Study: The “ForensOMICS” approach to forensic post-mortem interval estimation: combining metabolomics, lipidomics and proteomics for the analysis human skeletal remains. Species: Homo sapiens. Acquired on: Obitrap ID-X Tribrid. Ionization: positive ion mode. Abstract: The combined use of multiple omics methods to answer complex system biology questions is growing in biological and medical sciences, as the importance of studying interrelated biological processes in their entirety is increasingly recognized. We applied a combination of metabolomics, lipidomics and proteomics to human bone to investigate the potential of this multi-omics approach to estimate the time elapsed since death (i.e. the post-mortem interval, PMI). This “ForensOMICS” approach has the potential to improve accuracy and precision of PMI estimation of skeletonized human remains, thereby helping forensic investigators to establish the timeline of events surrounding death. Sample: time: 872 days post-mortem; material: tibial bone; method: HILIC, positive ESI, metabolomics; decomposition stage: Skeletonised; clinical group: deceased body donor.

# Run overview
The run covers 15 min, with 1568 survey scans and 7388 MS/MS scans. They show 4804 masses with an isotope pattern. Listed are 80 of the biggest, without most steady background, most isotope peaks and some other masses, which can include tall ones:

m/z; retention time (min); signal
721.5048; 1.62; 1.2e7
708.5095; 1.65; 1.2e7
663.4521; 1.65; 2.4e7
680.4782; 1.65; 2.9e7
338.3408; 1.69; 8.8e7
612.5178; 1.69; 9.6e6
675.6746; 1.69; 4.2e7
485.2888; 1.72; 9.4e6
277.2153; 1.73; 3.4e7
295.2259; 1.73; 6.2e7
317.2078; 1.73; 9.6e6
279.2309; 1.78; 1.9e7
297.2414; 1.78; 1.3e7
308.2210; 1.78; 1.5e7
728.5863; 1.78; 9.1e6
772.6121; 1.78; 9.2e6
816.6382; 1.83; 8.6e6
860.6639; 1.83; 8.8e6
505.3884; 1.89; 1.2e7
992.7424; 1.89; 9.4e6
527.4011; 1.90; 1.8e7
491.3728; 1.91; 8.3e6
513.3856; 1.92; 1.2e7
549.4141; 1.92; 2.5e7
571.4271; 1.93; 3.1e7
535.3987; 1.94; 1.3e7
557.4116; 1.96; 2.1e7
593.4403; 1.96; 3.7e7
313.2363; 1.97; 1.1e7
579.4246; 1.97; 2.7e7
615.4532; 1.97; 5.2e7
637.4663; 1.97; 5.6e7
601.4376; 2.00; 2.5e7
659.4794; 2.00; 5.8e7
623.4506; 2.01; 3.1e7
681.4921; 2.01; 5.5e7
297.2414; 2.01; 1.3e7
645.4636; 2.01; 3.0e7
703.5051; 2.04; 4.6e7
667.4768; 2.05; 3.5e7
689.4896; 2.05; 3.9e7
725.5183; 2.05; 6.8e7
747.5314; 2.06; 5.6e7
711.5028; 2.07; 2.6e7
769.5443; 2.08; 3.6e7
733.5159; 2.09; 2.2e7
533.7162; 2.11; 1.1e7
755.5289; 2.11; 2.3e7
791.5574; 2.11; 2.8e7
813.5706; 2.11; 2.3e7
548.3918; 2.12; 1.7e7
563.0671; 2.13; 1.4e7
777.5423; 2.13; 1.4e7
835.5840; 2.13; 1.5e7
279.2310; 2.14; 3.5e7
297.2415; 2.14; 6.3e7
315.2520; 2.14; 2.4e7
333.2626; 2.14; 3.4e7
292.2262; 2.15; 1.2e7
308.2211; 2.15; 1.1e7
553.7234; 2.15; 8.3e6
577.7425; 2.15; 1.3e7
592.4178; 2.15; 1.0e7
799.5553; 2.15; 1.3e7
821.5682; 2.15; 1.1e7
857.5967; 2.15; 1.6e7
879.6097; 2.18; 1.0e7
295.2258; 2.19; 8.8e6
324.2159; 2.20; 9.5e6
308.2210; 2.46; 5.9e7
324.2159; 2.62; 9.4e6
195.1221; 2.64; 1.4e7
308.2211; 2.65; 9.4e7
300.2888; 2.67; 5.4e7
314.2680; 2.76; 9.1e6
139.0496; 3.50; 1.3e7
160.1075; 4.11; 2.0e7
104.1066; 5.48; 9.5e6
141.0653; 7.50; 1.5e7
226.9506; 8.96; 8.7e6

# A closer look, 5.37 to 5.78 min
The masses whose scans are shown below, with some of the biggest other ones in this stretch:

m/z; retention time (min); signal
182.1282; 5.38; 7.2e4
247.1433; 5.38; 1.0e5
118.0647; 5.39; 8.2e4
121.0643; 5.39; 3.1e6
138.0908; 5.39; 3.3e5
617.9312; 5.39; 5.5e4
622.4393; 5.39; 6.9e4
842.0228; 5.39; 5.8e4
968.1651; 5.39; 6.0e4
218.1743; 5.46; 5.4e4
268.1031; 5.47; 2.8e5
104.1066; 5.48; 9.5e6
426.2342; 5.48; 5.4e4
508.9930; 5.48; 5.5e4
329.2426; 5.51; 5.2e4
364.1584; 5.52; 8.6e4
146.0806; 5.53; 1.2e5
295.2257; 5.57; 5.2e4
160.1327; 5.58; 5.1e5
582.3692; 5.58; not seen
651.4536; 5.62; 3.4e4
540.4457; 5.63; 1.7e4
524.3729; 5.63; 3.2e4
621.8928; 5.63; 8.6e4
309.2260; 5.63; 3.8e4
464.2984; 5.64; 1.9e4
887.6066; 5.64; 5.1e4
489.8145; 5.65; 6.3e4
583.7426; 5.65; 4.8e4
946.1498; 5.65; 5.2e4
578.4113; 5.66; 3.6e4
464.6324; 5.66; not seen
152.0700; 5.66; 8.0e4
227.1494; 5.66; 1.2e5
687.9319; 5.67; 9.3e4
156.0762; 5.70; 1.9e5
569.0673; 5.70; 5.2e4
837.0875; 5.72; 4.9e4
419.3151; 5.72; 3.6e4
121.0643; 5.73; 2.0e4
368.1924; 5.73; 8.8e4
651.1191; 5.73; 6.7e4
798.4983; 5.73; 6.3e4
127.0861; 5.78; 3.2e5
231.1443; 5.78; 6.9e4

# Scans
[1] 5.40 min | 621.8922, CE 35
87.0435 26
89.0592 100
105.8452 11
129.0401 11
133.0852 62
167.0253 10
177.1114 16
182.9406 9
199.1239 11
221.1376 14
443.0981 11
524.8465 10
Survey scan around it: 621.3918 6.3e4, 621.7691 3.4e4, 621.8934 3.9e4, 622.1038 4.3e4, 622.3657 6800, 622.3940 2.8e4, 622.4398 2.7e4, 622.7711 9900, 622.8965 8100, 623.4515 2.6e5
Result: Not annotated. The spectrum may be mixed.

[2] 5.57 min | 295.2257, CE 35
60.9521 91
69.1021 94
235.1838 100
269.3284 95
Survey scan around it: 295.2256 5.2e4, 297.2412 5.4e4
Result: Composition C18H31O3+; not identified further. A better scan would help confirm this. Some main peaks are unassigned, so the spectrum may be mixed.

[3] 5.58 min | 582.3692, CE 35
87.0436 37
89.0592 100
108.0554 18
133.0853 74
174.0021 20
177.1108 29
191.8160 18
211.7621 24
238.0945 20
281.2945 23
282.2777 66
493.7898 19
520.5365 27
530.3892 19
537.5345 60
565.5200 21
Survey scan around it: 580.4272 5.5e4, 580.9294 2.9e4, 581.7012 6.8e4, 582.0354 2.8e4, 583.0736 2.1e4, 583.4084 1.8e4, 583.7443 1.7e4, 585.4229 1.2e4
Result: No annotation.

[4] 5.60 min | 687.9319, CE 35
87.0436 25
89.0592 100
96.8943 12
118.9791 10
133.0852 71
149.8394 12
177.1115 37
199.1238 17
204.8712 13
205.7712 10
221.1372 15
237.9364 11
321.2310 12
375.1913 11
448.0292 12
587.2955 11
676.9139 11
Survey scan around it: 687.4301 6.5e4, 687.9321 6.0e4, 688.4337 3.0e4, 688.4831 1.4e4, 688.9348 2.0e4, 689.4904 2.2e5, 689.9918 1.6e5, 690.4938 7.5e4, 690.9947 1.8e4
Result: Unknown. The spectrum may be mixed.

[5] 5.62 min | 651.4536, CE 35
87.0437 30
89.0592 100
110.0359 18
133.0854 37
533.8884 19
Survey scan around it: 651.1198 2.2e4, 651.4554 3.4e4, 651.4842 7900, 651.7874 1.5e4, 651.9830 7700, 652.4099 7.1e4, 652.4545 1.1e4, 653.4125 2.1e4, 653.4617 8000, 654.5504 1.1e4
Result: Unknown. The spectrum may be mixed.

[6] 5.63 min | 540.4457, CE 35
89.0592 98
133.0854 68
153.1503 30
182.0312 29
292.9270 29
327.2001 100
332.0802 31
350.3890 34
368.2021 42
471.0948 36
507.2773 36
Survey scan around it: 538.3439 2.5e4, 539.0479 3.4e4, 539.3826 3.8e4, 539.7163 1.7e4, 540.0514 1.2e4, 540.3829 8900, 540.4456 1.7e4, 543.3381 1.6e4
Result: Best ion formula, uncertain: C29H58N5O4+. This spectrum alone may not be enough to confirm it. The spectrum may be mixed.
Annotated peaks: 182.0312 C7H6N2O4+•; 327.2001 C15H27N4O4+

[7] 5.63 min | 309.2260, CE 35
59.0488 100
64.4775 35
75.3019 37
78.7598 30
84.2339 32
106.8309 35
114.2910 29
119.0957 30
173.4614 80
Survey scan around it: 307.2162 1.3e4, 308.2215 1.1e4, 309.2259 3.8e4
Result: Best ion formula, uncertain: C15H33O6+. A better scan would help confirm this. Some main peaks are unassigned, so the spectrum may be mixed.

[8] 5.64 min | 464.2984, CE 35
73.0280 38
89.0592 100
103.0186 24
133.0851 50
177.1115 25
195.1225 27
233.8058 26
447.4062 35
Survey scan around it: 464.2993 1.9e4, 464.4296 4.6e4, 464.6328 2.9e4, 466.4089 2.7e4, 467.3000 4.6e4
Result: No confident match or formula. The spectrum may be mixed.

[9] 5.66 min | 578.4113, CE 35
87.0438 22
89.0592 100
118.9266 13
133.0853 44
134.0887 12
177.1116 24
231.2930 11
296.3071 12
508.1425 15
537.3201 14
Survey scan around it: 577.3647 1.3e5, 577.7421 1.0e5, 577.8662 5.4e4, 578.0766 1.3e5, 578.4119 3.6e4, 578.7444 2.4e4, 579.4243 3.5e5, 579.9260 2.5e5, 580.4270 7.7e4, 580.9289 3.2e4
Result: No annotation. The spectrum may be mixed.

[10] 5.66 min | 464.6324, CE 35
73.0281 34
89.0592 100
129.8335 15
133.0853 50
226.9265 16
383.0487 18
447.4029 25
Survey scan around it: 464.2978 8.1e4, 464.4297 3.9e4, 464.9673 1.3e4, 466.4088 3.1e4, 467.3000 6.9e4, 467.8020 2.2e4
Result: Unassigned.

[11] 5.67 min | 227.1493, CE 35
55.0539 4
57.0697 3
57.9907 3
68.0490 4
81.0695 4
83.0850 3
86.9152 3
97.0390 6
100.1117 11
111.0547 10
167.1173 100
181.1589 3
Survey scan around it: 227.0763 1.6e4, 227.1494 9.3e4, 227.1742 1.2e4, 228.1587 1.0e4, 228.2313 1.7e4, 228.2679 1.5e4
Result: Best ion formula, uncertain: C10H19N4O2+.
Annotated peaks: 55.0539 C4H7+; 81.0695 C6H9+; 97.0390 C4H5N2O+; 100.1117 C6H14N+; 111.0547 C5H7N2O+; 167.1173 C9H15N2O+

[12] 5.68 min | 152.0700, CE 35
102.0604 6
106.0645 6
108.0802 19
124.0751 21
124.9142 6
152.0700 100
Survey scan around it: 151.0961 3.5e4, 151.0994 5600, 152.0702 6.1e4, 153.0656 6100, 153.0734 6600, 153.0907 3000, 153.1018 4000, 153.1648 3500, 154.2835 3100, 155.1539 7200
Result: Likely formula C8H9NO2 ([M+H]+, ion C8H10NO2+).
Structure candidates for C8H9NO2 [M+H]+, most likely first: (2,4-dimethyl-3-pyridinyl) formate, Cc1ccnc(C)c1OC=O 6%; 2,3-dimethylpyridine-4-carboxylic acid, Cc1nccc(C(=O)O)c1C 4%; 6-methyl-7,7a-dihydro-3H-1,3-benzoxazol-2-one, CC1=CC=C2NC(=O)OC2C1 4%; something else 86%
Annotated peaks: 106.0645 C7H8N+; 108.0802 C7H10N+; 124.0751 C7H10NO+; 152.0700 C8H10NO2+ precursor

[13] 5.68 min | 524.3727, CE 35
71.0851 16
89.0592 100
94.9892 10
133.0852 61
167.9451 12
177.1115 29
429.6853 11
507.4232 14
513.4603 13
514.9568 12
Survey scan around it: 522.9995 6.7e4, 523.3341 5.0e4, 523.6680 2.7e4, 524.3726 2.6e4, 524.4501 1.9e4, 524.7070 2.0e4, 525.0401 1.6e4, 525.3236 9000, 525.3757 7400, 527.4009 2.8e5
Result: Unassigned. The spectrum may be mixed.

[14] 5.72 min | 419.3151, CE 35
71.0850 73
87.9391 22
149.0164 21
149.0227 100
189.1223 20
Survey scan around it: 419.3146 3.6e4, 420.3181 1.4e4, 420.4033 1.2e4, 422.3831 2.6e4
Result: Best ion formula, uncertain: C26H43O4+.
Annotated peaks: 71.0850 C5H11+; 149.0227 C8H5O3+

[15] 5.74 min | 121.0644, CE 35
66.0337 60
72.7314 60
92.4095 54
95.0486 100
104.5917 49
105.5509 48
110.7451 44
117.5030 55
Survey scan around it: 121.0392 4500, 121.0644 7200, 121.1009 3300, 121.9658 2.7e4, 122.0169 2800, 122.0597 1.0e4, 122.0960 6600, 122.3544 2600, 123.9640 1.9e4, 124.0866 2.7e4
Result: Best ion formula, uncertain: C8H9O+. A better scan would help confirm this. Some main peaks are unassigned, so the spectrum may be mixed. The spectrum may be mixed.

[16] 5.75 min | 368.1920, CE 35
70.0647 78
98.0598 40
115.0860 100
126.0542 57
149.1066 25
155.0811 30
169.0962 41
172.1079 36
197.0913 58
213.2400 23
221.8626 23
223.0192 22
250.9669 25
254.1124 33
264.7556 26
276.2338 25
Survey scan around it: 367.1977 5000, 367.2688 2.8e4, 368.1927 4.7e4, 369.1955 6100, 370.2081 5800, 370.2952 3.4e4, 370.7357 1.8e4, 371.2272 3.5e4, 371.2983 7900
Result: Likely formula C16H25N5O5 ([M+H]+, ion C16H26N5O5+).
Structure candidates for C16H25N5O5 [M+H]+, most likely first: CC(NC(=O)C1CCCN1C=O)C(=O)NCC(=O)N1CCCC1C(N)=O (in silico) 20%; something else 80%
Annotated peaks: 70.0647 C4H8N+; 98.0598 C5H8NO+; 115.0860 C5H11N2O+; 126.0542 C6H8NO2+; 149.1066 C9H13N2+; 155.0811 C7H11N2O2+; 169.0962 C8H13N2O2+; 172.1079 C7H14N3O2+; 197.0913 C9H13N2O3+; 254.1124 C11H16N3O4+

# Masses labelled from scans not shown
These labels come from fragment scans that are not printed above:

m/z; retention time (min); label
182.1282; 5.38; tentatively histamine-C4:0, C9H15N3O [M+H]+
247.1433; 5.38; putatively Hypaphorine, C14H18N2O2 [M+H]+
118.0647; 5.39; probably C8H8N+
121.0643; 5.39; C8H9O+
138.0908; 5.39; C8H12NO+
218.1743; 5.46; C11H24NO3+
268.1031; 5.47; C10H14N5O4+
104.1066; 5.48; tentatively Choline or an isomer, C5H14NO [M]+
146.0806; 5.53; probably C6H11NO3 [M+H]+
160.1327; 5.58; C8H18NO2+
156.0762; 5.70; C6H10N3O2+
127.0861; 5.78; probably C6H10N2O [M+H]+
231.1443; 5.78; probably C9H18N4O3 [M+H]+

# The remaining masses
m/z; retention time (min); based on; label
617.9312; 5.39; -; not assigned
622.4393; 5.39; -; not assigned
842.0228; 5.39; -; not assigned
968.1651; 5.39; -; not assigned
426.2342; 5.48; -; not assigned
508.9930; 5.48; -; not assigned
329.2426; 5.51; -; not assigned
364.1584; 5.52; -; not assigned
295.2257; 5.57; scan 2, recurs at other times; probably C18H31O3+ (the spectrum may be mixed) (perhaps background, or a peak's tail)
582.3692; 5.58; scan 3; not assigned
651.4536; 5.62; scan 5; not assigned
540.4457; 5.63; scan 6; tentatively C29H58N5O4+ (the spectrum may be mixed)
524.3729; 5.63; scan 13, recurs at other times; not assigned (perhaps background, or a peak's tail)
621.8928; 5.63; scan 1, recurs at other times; not assigned (perhaps background, or a peak's tail)
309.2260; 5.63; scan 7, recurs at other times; tentatively C15H33O6+ (the spectrum may be mixed) (perhaps background, or a peak's tail)
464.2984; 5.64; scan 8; not assigned
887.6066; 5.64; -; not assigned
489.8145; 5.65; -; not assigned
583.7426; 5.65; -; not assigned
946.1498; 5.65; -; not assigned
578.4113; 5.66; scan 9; not assigned
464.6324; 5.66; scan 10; not assigned
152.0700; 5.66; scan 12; probably C8H9NO2 [M+H]+
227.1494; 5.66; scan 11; tentatively C10H19N4O2+
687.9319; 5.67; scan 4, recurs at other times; not assigned (perhaps background, or a peak's tail)
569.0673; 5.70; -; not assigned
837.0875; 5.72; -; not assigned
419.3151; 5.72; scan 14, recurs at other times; tentatively C26H43O4+ (perhaps background, or a peak's tail)
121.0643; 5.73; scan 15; tentatively C8H9O+ (the spectrum may be mixed)
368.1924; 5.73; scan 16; probably C16H25N5O5 [M+H]+
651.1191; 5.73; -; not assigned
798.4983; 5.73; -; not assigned